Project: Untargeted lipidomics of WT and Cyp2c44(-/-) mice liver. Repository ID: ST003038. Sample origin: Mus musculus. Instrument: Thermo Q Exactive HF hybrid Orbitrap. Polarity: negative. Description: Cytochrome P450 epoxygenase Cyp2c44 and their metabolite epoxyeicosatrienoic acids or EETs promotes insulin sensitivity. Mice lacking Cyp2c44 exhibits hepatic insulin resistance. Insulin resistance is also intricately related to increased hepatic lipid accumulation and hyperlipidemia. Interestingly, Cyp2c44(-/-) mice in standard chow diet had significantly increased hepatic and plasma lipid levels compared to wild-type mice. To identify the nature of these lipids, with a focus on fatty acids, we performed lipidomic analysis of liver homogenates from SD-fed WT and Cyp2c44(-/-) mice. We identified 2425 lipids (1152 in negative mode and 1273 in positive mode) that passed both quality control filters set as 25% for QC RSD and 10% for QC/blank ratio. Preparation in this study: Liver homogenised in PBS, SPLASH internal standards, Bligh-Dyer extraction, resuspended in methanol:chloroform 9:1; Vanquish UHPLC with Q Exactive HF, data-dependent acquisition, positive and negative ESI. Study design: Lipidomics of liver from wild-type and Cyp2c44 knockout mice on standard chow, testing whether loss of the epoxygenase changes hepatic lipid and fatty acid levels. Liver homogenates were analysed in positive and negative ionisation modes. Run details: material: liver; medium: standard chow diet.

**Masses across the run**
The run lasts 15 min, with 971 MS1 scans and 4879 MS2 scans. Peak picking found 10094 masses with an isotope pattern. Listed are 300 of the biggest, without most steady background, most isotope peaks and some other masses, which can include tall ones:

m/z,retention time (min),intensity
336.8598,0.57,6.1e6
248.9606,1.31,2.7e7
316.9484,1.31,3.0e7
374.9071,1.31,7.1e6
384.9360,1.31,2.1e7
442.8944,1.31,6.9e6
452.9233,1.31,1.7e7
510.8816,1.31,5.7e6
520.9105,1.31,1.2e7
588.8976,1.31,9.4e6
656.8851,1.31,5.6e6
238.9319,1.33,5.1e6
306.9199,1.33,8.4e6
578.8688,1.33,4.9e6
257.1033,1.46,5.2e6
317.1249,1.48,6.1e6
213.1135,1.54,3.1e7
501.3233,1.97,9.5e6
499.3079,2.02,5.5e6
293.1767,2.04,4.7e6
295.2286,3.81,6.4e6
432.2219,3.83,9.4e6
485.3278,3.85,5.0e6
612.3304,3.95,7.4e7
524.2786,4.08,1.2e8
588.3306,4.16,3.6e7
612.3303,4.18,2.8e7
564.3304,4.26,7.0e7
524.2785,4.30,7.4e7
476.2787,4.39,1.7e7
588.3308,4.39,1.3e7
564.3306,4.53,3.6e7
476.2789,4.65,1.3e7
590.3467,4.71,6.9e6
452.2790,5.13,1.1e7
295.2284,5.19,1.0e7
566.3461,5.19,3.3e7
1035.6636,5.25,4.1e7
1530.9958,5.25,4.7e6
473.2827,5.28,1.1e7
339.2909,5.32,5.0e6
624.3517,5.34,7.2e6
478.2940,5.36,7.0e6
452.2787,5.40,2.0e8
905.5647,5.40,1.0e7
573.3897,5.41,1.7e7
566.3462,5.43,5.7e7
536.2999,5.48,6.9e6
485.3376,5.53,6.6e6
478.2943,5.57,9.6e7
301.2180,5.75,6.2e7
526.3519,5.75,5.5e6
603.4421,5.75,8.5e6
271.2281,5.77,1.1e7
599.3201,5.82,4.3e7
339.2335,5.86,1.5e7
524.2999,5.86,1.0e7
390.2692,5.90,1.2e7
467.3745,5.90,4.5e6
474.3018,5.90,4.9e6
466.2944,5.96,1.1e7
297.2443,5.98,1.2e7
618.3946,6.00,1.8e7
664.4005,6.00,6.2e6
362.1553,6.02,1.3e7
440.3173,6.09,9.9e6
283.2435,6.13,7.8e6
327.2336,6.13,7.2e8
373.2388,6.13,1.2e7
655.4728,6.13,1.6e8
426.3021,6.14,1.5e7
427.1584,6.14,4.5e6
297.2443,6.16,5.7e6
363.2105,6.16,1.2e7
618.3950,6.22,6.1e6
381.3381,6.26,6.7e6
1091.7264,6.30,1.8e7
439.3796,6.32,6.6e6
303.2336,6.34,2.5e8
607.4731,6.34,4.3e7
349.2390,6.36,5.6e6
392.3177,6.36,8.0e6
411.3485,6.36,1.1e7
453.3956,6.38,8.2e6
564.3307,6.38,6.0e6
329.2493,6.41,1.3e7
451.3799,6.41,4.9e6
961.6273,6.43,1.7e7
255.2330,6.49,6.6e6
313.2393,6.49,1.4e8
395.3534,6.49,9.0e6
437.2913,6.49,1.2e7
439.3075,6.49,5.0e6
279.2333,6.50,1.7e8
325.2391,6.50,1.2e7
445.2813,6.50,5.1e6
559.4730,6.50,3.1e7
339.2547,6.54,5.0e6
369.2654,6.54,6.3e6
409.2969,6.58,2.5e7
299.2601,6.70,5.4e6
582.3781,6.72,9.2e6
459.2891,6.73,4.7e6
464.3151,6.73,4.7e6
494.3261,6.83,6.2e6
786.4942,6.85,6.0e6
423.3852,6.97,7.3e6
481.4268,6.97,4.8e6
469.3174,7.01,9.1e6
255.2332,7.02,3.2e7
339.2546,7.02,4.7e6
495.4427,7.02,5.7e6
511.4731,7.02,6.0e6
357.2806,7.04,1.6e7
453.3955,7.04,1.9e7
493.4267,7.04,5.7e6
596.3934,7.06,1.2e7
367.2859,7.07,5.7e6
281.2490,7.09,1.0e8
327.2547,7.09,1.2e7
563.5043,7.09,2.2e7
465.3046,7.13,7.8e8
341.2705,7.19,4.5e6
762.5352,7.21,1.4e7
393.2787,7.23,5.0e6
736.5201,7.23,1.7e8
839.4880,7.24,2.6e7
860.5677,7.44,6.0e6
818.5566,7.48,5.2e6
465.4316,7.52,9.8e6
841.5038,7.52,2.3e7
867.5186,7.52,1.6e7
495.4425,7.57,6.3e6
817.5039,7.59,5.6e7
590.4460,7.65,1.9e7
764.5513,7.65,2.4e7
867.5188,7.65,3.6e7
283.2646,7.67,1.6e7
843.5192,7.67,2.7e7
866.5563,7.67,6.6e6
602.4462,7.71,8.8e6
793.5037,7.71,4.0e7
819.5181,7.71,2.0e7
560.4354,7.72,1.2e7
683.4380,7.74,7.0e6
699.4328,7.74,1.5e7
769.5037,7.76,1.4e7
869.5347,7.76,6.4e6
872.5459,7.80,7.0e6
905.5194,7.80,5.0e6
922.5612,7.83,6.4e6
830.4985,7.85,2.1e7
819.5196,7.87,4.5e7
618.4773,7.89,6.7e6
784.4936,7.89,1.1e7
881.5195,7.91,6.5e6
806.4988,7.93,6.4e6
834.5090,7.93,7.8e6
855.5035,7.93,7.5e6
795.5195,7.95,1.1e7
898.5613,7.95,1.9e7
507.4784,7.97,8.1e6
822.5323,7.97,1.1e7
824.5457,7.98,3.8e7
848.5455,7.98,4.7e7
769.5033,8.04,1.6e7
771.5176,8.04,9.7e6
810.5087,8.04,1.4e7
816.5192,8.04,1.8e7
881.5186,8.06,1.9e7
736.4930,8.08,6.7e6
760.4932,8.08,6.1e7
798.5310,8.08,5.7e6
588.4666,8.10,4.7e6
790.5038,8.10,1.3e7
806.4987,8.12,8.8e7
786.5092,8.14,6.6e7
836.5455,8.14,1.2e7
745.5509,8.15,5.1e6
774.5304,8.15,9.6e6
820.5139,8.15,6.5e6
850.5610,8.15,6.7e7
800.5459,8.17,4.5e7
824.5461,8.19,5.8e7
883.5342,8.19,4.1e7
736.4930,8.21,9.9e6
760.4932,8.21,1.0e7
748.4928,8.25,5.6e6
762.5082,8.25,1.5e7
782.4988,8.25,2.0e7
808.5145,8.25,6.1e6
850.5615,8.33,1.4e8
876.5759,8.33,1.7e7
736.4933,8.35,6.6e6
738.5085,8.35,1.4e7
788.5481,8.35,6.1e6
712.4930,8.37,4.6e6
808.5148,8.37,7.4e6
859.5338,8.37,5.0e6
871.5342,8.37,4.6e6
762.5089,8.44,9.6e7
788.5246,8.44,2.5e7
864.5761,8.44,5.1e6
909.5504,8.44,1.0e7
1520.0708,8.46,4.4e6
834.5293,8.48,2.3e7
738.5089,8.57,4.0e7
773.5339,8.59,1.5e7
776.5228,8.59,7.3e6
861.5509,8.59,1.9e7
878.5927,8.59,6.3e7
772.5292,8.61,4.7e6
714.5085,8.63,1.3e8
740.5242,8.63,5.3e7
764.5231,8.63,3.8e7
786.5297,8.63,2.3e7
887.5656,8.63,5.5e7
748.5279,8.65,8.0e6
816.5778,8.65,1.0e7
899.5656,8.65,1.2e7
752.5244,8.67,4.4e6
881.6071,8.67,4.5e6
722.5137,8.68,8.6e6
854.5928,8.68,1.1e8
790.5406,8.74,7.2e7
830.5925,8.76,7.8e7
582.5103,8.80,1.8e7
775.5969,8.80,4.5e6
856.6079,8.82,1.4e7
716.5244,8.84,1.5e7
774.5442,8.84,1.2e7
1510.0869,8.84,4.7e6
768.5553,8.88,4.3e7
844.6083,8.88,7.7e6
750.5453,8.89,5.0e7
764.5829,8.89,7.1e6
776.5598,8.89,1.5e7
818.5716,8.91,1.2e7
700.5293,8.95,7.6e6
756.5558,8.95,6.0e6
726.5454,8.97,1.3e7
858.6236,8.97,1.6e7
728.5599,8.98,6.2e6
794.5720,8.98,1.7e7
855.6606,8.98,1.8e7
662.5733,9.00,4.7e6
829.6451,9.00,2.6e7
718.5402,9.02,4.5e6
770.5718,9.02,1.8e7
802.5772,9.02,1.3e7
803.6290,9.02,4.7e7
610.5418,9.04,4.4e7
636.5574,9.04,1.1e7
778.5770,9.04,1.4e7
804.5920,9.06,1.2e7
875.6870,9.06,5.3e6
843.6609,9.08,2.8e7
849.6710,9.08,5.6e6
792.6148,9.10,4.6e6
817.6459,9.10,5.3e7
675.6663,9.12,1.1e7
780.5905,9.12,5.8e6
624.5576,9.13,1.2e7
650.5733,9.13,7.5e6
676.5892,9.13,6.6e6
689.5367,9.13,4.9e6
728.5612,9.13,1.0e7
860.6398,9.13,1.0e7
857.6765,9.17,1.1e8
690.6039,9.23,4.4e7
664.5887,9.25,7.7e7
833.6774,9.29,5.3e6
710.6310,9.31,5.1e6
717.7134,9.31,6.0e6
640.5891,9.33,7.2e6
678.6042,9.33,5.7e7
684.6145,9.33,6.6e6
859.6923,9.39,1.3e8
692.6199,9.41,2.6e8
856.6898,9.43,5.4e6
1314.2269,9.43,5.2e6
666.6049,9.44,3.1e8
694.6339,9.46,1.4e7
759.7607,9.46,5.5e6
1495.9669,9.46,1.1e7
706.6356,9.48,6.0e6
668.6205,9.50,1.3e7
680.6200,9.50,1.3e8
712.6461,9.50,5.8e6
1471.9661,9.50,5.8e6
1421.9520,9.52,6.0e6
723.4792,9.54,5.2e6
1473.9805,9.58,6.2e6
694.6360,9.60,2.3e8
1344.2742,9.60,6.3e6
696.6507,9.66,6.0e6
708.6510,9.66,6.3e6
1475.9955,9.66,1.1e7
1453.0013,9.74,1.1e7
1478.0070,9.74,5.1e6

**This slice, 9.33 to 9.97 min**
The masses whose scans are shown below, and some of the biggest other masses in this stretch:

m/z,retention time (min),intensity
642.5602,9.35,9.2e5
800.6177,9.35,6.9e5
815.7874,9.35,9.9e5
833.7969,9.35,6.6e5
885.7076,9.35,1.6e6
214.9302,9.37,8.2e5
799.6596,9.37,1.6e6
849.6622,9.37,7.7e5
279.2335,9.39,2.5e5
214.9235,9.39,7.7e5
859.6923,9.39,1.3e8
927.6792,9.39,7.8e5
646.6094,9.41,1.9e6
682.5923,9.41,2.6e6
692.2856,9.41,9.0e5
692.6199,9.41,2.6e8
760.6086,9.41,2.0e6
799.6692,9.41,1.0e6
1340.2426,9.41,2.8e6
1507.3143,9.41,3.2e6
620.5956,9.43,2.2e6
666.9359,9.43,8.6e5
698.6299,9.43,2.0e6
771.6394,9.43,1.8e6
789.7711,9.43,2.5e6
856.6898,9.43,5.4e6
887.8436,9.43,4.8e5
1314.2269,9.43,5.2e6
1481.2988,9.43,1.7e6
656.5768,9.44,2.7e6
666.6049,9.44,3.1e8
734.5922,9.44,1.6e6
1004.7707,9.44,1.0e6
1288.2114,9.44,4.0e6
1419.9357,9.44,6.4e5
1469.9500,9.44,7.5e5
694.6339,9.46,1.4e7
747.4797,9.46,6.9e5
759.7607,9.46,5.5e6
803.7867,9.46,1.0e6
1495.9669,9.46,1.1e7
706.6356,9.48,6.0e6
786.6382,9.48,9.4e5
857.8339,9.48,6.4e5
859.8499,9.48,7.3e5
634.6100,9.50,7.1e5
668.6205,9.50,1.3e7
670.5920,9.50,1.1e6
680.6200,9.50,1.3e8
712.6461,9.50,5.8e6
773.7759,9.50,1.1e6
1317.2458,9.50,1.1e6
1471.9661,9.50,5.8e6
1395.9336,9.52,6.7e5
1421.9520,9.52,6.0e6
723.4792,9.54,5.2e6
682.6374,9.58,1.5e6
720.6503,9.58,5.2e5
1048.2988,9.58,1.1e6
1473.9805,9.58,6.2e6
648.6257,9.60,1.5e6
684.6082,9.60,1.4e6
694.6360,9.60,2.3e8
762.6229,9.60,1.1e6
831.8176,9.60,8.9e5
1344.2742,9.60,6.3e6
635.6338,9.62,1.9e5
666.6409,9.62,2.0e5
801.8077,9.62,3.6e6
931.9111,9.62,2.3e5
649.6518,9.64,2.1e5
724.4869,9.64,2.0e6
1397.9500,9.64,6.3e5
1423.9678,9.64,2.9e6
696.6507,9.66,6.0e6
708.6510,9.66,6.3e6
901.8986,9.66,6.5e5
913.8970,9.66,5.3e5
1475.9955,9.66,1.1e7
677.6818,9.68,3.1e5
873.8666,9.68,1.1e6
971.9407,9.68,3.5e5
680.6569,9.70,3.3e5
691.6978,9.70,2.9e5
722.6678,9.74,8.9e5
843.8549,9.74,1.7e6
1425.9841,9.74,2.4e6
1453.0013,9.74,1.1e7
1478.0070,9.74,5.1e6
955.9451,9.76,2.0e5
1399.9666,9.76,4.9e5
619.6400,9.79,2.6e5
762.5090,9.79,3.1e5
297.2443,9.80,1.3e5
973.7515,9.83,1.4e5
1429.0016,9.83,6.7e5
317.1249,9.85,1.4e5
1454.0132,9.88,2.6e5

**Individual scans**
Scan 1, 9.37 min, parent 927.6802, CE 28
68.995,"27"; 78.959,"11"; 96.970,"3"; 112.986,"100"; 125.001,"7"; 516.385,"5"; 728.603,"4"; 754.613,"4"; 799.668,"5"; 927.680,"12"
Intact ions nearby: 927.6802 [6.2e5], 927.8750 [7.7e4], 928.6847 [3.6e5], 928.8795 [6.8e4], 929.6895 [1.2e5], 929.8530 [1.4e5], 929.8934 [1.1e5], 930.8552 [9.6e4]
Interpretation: Tentative composition C49H97N2NaO10P-. This ion alone may not settle the call. Estimated probability 0.75.
Annotated peaks:
  78.959 O3P-
  112.986 C2H2NaO4-
  516.385 C28H55NO5P-
  927.680 C49H97N2NaO10P- precursor

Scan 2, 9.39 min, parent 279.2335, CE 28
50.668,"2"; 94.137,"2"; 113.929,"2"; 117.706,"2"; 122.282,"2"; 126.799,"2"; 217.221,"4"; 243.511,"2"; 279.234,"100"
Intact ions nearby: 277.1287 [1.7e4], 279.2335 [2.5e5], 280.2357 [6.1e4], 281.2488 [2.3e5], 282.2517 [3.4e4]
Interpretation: Tentative composition C18H31O2-. This scan alone may not settle the call.

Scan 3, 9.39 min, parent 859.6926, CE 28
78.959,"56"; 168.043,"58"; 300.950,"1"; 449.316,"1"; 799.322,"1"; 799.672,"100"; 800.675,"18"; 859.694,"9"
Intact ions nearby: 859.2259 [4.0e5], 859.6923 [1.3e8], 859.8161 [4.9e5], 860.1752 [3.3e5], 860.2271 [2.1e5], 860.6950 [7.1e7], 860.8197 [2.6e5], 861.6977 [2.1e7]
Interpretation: Fragments are those of a sphingomyelin. Mass fits SM 42:1;O2, C47H95N2O6P, as [M+HCOO]-. Sum composition; the individual chains are not resolved.
Annotated peaks:
  78.959 O3P-
  168.043 C4H11NO4P-
  799.672 C46H92N2O6P- loss of C2H4O2
  859.694 C48H96N2O8P- precursor

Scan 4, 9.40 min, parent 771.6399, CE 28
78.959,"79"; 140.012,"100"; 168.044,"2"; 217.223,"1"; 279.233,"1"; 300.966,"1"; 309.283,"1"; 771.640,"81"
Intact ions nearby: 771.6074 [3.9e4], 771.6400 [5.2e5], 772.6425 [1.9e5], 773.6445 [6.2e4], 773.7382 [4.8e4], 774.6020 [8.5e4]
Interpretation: Ion C44H88N2O6P-, likely [M-H]- of C44H89N2O6P; structure open. Estimated probability 0.84. Likely class: Organic phosphoric acids and derivatives.
Annotated peaks:
  78.959 O3P-
  140.012 C2H7NO4P-
  771.640 C44H88N2O6P- precursor

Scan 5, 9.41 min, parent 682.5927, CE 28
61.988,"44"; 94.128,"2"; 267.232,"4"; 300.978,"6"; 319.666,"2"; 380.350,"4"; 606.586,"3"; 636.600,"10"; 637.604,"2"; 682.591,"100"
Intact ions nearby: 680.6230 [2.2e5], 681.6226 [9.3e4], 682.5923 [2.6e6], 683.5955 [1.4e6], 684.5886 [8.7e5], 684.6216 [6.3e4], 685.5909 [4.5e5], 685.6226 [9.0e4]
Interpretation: Reads as inorganic or metal-containing ion. This scan alone may not settle the call. Estimated probability 0.78.

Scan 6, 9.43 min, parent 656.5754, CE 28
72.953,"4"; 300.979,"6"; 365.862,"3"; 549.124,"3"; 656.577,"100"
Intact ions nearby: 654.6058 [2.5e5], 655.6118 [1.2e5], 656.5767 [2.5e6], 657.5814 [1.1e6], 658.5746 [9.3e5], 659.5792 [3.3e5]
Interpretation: Reads as inorganic or metal-containing ion. Estimated probability 0.65.

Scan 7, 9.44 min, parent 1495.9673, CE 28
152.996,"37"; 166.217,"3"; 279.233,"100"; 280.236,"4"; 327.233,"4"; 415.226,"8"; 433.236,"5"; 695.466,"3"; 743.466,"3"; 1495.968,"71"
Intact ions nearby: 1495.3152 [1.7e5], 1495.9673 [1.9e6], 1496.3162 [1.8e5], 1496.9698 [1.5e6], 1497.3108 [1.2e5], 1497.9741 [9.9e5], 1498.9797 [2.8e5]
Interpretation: Ion C85H141O17P2-, likely [M-H]- of C85H142O17P2; structure open. Estimated probability 0.76. Likely class: Glycerophospholipids.
Annotated peaks:
  152.996 C3H6O5P-
  279.233 C18H31O2-
  327.233 C22H31O2-
  415.226 C21H36O6P-
  433.236 C21H38O7P-
  1495.968 C85H141O17P2- precursor

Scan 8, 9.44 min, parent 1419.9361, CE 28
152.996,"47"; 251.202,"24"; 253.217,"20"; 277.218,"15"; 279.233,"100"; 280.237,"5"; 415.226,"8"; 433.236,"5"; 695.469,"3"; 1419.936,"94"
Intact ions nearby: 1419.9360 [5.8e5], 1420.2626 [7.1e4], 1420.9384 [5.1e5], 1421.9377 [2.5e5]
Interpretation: Ion C79H137O17P2-, likely [M-H]- of C79H138O17P2; structure open. Estimated probability 0.90. Likely class: Glycerophospholipids.
Annotated peaks:
  152.996 C3H6O5P-
  251.202 C16H27O2-
  253.217 C16H29O2-
  277.218 C18H29O2-
  279.233 C18H31O2-
  415.226 C21H36O6P-
  433.236 C21H38O7P-
  1419.936 C79H137O17P2- precursor

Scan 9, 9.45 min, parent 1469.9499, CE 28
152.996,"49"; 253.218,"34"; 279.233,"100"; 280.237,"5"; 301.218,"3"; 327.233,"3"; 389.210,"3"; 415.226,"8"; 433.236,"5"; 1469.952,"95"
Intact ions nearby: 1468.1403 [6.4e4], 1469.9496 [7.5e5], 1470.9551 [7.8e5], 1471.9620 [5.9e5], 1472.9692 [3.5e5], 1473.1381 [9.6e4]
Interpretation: A weak lead: CL 74:11, C83H140O17P2, [M-H]-. Estimated probability 0.57.
Annotated peaks:
  152.996 C3H6O5P-
  253.218 C16H29O2-
  279.233 C18H31O2-
  415.226 C21H36O6P-
  433.236 C21H38O7P-
  1469.952 C83H139O17P2- precursor

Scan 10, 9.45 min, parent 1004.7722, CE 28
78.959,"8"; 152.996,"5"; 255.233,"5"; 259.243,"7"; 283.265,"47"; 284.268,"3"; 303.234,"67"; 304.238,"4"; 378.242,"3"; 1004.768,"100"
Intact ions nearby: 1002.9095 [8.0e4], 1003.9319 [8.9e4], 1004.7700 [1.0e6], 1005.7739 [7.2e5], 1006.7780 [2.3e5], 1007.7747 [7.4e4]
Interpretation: Ion C59H107NO9P-, likely [M-H]- of C59H108NO9P; structure open. Estimated probability 0.98. Likely class: Glycerophospholipids.
Annotated peaks:
  78.959 O3P-
  152.996 C3H6O5P-
  255.233 C16H31O2-
  259.243 C19H31-
  283.265 C18H35O2-
  303.234 C20H31O2-
  378.242 C18H37NO5P-
  1004.768 C59H107NO9P- precursor

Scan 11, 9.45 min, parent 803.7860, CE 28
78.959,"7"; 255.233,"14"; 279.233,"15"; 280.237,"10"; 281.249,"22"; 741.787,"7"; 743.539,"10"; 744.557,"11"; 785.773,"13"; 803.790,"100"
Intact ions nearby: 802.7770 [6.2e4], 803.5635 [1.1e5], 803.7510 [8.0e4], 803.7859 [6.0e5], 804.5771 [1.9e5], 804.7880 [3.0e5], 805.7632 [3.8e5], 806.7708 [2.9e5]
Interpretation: Ion C53H103O4-, likely [M-H]- of C53H104O4; structure open.

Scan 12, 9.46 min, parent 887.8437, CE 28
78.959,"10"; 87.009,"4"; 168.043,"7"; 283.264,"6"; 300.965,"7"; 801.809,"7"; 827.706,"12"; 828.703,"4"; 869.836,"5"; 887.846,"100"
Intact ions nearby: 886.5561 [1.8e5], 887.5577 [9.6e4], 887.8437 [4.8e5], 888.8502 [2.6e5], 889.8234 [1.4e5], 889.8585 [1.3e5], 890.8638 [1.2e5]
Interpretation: Neutral losses: H2O to 869.836. Small ions: 87.009 C3H3O3-. Formula: undetermined. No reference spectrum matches.

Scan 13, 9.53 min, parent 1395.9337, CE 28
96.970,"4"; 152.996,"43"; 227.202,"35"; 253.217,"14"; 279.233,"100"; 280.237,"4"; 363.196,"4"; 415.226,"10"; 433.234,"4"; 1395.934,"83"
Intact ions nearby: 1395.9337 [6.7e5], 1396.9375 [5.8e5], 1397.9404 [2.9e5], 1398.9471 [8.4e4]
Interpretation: Tentative composition C77H137O17P2-. Estimated probability 0.53.
Annotated peaks:
  152.996 C3H6O5P-
  227.202 C14H27O2-
  253.217 C16H29O2-
  279.233 C18H31O2-
  415.226 C21H36O6P-
  1395.934 C77H137O17P2- precursor

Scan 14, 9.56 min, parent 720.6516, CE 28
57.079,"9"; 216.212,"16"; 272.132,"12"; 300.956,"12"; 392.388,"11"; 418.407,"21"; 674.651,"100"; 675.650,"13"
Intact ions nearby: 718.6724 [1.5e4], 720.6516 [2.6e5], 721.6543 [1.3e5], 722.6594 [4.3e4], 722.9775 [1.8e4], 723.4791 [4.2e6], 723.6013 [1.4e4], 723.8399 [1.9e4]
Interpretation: Composition C45H86NO5-; not identified further. This scan alone may not settle the call.

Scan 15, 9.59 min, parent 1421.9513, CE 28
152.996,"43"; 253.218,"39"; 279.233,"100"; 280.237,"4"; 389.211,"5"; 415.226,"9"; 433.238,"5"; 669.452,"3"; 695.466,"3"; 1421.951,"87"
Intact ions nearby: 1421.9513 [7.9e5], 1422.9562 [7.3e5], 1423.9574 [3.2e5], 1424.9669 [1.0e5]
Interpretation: Ion C79H139O17P2-, likely [M-H]- of C79H140O17P2; structure open. Estimated probability 0.71. Likely class: Glycerophospholipids.
Annotated peaks:
  152.996 C3H6O5P-
  253.218 C16H29O2-
  279.233 C18H31O2-
  389.211 C19H34O6P-
  415.226 C21H36O6P-
  1421.951 C79H139O17P2- precursor

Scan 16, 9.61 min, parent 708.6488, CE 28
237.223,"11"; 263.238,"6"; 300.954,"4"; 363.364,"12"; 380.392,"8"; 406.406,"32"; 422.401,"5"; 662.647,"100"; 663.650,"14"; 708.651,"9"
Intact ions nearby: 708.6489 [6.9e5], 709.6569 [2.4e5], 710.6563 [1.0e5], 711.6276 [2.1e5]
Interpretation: A weak lead: Cer 43:1;O2, C43H85NO3, [M+HCOO]-. Estimated probability 0.64.
Annotated peaks:
  237.223 C16H29O-
  263.238 C18H31O-
  363.364 C25H47O-
  380.392 C25H50NO-
  406.406 C27H52NO-
  422.401 C27H52NO2-
  662.647 C43H84NO3- loss of CH2O2
  708.651 C44H86NO5- precursor

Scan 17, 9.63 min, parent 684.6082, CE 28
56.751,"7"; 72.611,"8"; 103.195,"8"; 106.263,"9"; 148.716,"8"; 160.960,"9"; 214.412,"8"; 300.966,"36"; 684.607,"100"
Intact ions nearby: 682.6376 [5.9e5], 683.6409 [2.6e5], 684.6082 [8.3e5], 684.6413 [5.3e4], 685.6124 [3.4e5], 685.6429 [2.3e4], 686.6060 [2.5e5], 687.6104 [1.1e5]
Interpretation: Tentative composition C42H83ClNO3-. This ion alone may not settle the call.

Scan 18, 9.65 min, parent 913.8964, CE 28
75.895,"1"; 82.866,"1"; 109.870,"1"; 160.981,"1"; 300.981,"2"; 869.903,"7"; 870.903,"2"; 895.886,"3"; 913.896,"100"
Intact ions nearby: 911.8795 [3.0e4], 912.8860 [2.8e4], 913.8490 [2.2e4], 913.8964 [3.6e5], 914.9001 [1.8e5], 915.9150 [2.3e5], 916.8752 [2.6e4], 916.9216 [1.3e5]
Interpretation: Tentative composition C61H117O4-. This ion alone may not settle the call.

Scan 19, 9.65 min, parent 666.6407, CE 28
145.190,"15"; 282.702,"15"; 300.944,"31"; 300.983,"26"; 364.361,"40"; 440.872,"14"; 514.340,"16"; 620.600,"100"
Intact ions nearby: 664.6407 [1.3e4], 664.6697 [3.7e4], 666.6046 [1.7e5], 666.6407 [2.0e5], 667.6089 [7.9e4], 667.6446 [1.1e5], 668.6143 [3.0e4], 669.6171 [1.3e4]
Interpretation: A weak lead: Cer 42:0;O3, C42H85NO4, [M-H]-.

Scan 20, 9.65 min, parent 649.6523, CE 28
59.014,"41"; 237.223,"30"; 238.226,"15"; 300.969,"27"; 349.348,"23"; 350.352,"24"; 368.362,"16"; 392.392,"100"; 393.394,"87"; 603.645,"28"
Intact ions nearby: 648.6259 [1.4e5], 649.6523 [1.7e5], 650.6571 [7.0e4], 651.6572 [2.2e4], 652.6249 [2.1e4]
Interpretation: Neutral losses: CH2O2 to 603.645. Small ions: 59.014 C2H3O2-. Formula: undetermined. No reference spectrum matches.

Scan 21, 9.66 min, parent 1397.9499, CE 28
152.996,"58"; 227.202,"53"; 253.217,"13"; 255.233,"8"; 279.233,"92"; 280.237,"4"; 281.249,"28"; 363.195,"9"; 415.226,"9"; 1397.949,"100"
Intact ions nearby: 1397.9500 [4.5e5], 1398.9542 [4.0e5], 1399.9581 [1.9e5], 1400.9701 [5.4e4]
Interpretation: A weak lead: CL 68:5, C77H140O17P2, [M-H]-. Estimated probability 0.53.
Annotated peaks:
  152.996 C3H6O5P-
  227.202 C14H27O2-
  253.217 C16H29O2-
  255.233 C16H31O2-
  279.233 C18H31O2-
  281.249 C18H33O2-
  363.195 C17H32O6P-
  415.226 C21H36O6P-
  1397.949 C77H139O17P2- precursor

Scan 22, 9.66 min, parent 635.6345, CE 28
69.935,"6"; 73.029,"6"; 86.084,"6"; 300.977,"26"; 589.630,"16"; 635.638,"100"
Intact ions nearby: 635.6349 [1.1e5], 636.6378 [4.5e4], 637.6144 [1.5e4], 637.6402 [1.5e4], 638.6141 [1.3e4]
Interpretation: Tentative composition C42H83O3-. This scan alone may not settle the call.

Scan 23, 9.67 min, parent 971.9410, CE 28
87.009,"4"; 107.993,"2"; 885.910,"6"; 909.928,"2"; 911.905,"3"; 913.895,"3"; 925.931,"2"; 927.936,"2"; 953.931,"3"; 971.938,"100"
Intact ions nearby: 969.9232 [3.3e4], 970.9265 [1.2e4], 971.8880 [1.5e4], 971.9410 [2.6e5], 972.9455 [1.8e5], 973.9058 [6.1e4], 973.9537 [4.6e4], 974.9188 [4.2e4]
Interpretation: Neutral losses: H2O to 953.931. Small ions: 87.009 C3H3O3-. Formula: undetermined. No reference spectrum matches.

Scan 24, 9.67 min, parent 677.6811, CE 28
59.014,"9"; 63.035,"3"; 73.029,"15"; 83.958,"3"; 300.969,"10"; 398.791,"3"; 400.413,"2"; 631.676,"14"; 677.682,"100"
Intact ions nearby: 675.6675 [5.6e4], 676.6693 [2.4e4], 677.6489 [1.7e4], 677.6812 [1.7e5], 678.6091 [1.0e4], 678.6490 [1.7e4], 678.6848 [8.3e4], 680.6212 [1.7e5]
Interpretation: Tentative composition C45H89O3-. This scan alone may not settle the call. Estimated probability 0.82.
Annotated peaks:
  59.014 C2H3O2-
  73.029 C3H5O2-
  631.676 C44H87O- loss of CH2O2
  677.682 C45H89O3- precursor

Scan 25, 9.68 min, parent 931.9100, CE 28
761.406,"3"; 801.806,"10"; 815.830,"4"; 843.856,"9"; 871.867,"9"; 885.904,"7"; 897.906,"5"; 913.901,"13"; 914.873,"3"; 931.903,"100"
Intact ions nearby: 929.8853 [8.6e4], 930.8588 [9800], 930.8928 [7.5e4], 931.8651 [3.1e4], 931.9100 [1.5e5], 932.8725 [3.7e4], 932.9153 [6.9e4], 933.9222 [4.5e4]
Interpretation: Tentative composition C61H119O5-. This scan alone may not settle the call. Estimated probability 0.70.
Annotated peaks:
  801.806 C54H105O3- loss of C7H14O2
  843.856 C57H111O3- loss of C4H8O2
  885.904 C60H117O3- loss of CH2O2
  913.901 C61H117O4- loss of H2O
  931.903 C61H119O5- precursor

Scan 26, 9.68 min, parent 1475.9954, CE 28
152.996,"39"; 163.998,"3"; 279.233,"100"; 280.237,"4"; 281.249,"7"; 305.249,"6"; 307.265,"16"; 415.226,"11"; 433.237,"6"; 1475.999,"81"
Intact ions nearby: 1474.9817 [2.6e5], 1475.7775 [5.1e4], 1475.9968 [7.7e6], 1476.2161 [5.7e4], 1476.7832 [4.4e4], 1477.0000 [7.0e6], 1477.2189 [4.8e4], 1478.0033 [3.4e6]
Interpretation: Tentative composition C83H145O17P2-. This scan alone may not settle the call. Estimated probability 0.74.
Annotated peaks:
  152.996 C3H6O5P-
  279.233 C18H31O2-
  281.249 C18H33O2-
  305.249 C20H33O2-
  307.265 C20H35O2-
  415.226 C21H36O6P-
  433.237 C21H38O7P-
  1475.999 C83H145O17P2- precursor

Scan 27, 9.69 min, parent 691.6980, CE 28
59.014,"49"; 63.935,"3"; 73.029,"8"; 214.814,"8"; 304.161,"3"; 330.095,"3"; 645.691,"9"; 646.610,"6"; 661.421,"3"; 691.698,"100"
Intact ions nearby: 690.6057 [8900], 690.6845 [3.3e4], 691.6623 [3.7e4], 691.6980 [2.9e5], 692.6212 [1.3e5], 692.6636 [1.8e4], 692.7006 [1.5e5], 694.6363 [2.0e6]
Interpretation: Tentative composition C46H91O3-. This scan alone may not settle the call. Estimated probability 0.70.
Annotated peaks:
  59.014 C2H3O2-
  73.029 C3H5O2-
  645.691 C45H89O- loss of CH2O2
  691.698 C46H91O3- precursor

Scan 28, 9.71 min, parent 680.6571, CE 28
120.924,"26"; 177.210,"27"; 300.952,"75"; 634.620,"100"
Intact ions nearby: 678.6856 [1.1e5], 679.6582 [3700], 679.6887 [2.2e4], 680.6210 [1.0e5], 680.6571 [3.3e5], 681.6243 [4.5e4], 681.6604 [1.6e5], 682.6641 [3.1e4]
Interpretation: Reads as inorganic or metal-containing ion. Estimated probability 0.65.

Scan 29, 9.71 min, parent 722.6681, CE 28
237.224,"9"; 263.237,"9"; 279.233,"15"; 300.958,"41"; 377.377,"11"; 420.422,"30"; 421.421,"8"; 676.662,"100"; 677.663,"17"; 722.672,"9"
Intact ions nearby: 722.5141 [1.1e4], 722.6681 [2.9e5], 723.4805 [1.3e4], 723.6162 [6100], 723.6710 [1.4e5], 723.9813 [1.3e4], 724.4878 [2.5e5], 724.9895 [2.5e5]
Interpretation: Tentative composition C45H88NO5-. This ion alone may not settle the call. Estimated probability 0.53.
Annotated peaks:
  279.233 C18H31O2-
  420.422 C28H54NO-
  676.662 C44H86NO3- loss of CH2O2
  722.672 C45H88NO5- precursor

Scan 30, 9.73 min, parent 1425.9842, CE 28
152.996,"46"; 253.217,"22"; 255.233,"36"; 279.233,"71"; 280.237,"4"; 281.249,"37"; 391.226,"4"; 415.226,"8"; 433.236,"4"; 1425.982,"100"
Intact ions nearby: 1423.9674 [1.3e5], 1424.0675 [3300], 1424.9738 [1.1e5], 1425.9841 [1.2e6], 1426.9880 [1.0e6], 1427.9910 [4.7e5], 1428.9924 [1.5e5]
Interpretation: Tentative composition C79H143O17P2-. Estimated probability 0.69. Likely class: Glycerophospholipids.
Annotated peaks:
  152.996 C3H6O5P-
  253.217 C16H29O2-
  255.233 C16H31O2-
  279.233 C18H31O2-
  281.249 C18H33O2-
  391.226 C19H36O6P-
  415.226 C21H36O6P-
  433.236 C21H38O7P-
  1425.982 C79H143O17P2- precursor

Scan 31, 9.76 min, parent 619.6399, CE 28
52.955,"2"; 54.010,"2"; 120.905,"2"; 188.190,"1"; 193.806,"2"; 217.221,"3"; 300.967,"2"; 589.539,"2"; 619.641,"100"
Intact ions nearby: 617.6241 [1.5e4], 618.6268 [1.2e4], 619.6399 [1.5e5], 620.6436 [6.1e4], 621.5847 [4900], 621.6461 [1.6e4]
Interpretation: Reads as inorganic or metal-containing ion. Estimated probability 0.65.

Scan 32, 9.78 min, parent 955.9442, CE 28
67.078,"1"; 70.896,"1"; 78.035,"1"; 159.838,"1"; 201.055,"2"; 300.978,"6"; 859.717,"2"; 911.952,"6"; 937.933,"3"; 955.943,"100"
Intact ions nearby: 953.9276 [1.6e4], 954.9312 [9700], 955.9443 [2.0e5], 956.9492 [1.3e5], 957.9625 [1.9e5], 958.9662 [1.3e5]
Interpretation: Neutral losses: H2O to 937.933. Small ions: 78.035 C5H4N-. Formula: undetermined. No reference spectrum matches.

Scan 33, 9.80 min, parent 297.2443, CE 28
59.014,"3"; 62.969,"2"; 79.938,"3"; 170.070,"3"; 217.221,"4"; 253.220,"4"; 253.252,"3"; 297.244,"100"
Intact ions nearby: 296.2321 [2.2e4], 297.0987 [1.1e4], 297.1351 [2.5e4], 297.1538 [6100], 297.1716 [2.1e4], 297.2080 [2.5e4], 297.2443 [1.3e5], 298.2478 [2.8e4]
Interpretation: Composition C18H33O3-; not identified further. This scan alone may not settle the call.

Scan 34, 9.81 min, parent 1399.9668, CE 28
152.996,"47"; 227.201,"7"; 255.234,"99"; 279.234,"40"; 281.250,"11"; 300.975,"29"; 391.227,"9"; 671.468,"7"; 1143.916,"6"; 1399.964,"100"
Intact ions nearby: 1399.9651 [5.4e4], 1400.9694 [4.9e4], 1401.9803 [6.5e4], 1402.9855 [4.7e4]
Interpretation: A weak lead: CL 68:4, C77H142O17P2, [M-H]-. Estimated probability 0.55.
Annotated peaks:
  152.996 C3H6O5P-
  255.234 C16H31O2-
  279.234 C18H31O2-
  300.975 C10H6O9P-
  391.227 C19H36O6P-
  1143.916 C66H128O12P-
  1399.964 C77H141O17P2- precursor

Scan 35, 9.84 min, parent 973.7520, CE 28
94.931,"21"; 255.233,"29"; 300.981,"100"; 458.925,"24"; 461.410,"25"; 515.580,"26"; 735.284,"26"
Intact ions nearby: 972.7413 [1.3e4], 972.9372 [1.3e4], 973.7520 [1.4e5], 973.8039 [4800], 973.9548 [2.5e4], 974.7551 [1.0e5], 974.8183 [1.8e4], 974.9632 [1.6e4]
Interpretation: Tentative composition C62H101O8-.

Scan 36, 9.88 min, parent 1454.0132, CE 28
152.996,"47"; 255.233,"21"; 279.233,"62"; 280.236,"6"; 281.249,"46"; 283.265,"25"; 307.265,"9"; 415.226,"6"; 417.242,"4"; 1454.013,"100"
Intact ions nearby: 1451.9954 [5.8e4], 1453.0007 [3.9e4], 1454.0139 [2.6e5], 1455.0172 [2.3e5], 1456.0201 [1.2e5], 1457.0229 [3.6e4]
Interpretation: Tentative composition C81H147O17P2-. The call may need more than this one scan. Estimated probability 0.67.
Annotated peaks:
  152.996 C3H6O5P-
  255.233 C16H31O2-
  279.233 C18H31O2-
  281.249 C18H33O2-
  283.265 C18H35O2-
  307.265 C20H35O2-
  415.226 C21H36O6P-
  417.242 C21H38O6P-
  1454.013 C81H147O17P2- precursor

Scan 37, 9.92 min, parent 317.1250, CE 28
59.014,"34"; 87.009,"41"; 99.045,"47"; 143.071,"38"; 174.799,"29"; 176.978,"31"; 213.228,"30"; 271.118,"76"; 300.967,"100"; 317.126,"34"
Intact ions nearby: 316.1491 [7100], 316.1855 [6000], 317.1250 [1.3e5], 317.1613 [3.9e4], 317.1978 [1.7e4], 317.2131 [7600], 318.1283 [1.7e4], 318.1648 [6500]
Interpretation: Composition C14H21O8-; not identified further. This scan alone may not settle the call.

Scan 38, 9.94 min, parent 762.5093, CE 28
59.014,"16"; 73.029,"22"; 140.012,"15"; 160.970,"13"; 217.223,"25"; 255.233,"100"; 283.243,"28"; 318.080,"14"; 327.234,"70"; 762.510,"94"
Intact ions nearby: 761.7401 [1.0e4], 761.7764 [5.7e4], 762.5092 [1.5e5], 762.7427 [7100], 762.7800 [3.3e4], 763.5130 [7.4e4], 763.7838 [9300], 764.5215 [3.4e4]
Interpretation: Fragments are those of a phosphatidylethanolamine. Mass fits PE 16:0_22:6, C43H74NO8P, as [M-H]-.
Annotated peaks:
  59.014 C2H3O2-
  73.029 C3H5O2-
  140.012 C2H7NO4P-
  255.233 C16H31O2-
  283.243 C21H31-
  327.234 C22H31O2-
  762.510 C43H73NO8P- precursor

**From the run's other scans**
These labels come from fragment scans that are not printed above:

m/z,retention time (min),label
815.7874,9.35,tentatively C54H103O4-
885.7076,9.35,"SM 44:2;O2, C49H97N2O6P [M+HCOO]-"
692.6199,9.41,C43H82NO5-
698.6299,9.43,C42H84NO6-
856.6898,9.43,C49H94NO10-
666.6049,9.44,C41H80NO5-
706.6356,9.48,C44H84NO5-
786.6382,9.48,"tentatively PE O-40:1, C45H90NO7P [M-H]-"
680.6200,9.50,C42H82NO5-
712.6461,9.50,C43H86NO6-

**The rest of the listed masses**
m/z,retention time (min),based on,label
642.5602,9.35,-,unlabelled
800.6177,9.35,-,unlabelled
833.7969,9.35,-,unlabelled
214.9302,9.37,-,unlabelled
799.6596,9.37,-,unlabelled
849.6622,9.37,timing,probably [M+Cl]- of the molecule that gives 859.6923 (SM 42:1;O2)
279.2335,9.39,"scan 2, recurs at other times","tentatively C18H31O2- (perhaps background, or a peak's tail)"
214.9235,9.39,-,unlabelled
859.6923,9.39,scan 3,"SM 42:1;O2, C47H95N2O6P [M+HCOO]-"
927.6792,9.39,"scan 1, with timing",probably [M+HCOO+HCOONa]- of the molecule that gives 859.6923 (SM 42:1;O2)
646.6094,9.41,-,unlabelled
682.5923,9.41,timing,probably [M+Cl]- of the molecule that gives 692.6199 (C42H81NO3)
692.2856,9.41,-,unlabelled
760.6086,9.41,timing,probably [M+HCOO+HCOONa]- of the molecule that gives 692.6199 (C42H81NO3)
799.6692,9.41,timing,probably an in-source fragment of the molecule that gives 859.6923 (SM 42:1;O2)
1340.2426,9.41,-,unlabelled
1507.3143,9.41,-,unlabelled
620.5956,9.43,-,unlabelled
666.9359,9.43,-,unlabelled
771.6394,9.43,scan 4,probably C44H89N2O6P [M-H]-
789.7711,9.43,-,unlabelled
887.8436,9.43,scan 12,unlabelled
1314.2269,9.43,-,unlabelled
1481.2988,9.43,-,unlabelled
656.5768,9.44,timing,probably [M+Cl]- of the molecule that gives 666.6049 (C40H79NO3)
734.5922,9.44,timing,probably [M+HCOO+HCOONa]- of the molecule that gives 666.6049 (C40H79NO3)
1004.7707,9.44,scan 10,probably C59H108NO9P [M-H]-
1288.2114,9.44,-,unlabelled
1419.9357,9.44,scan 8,probably C79H138O17P2 [M-H]-
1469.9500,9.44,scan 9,"tentatively CL 74:11, C83H140O17P2 [M-H]-"
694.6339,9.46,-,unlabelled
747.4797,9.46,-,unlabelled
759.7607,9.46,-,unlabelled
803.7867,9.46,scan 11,probably C53H104O4 [M-H]-
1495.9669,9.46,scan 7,probably C85H142O17P2 [M-H]-
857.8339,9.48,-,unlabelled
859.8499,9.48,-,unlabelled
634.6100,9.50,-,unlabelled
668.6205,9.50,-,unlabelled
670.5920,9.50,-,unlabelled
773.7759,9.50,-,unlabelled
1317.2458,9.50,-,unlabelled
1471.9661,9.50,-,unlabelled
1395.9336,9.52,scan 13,tentatively C77H137O17P2-
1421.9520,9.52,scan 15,probably C79H140O17P2 [M-H]-
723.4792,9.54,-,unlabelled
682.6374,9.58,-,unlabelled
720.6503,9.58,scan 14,probably C45H86NO5-
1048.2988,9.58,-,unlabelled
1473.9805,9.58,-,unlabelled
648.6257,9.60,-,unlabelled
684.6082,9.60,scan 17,"tentatively C42H83ClNO3-, which with 694.6360 and 762.6229 fits [M+Cl]- of C42H83NO3"
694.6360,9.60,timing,probably [M+HCOO]- of the molecule that gives 684.6082 (tentatively C42H83NO3)
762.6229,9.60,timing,probably [M+CF3COO]- of the molecule that gives 684.6082 (tentatively C42H83NO3)
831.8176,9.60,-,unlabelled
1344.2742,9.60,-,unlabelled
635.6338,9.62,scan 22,tentatively C42H83O3-
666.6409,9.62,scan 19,"tentatively Cer 42:0;O3, C42H85NO4 [M-H]-"
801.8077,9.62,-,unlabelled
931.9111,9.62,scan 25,tentatively C61H119O5-
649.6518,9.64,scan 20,unlabelled
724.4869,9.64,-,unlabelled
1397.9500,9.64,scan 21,"tentatively CL 68:5, C77H140O17P2 [M-H]-"
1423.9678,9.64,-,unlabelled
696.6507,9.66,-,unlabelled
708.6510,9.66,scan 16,"tentatively Cer 43:1;O2, C43H85NO3 [M+HCOO]-"
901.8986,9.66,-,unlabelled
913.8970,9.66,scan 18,tentatively C61H117O4-
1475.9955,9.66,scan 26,tentatively C83H145O17P2-
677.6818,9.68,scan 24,tentatively C45H89O3-
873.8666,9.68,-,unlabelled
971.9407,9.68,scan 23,unlabelled
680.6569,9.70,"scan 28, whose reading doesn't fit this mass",unlabelled
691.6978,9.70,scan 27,tentatively C46H91O3-
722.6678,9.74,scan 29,tentatively C45H88NO5-
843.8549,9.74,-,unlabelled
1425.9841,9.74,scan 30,tentatively C79H143O17P2-
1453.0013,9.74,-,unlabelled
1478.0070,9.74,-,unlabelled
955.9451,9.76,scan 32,unlabelled
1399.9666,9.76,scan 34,"tentatively CL 68:4, C77H142O17P2 [M-H]-"
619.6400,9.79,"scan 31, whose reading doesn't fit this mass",unlabelled
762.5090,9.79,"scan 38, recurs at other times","PE 16:0_22:6, C43H74NO8P [M-H]- (perhaps background, or a peak's tail)"
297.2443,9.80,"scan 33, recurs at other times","probably C18H33O3- (perhaps background, or a peak's tail)"
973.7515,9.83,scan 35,tentatively C62H101O8-
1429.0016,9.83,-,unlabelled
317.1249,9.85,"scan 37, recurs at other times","probably C14H21O8- (perhaps background, or a peak's tail)"
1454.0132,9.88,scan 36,tentatively C81H147O17P2-

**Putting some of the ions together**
- At 9.39 min, 4 masses probably come from one molecule, SM 42:1;O2 (C47H95N2O6P): 859.6923 [M+HCOO]-, 849.6622 [M+Cl]-, 927.6792 [M+HCOO+HCOONa]- and 799.6692 fragment.
- At 9.41 min, 3 masses probably come from one molecule, C42H81NO3: 692.6199 [M+HCOO]-, 682.5923 [M+Cl]- and 760.6086 [M+HCOO+HCOONa]-.
- At 9.44 min, 3 masses probably come from one molecule, C40H79NO3: 666.6049 [M+HCOO]-, 656.5768 [M+Cl]- and 734.5922 [M+HCOO+HCOONa]-.
- At 9.60 min, 3 masses probably come from one molecule, C42H83NO3: 684.6082 [M+Cl]-, 694.6360 [M+HCOO]- and 762.6229 [M+CF3COO]-.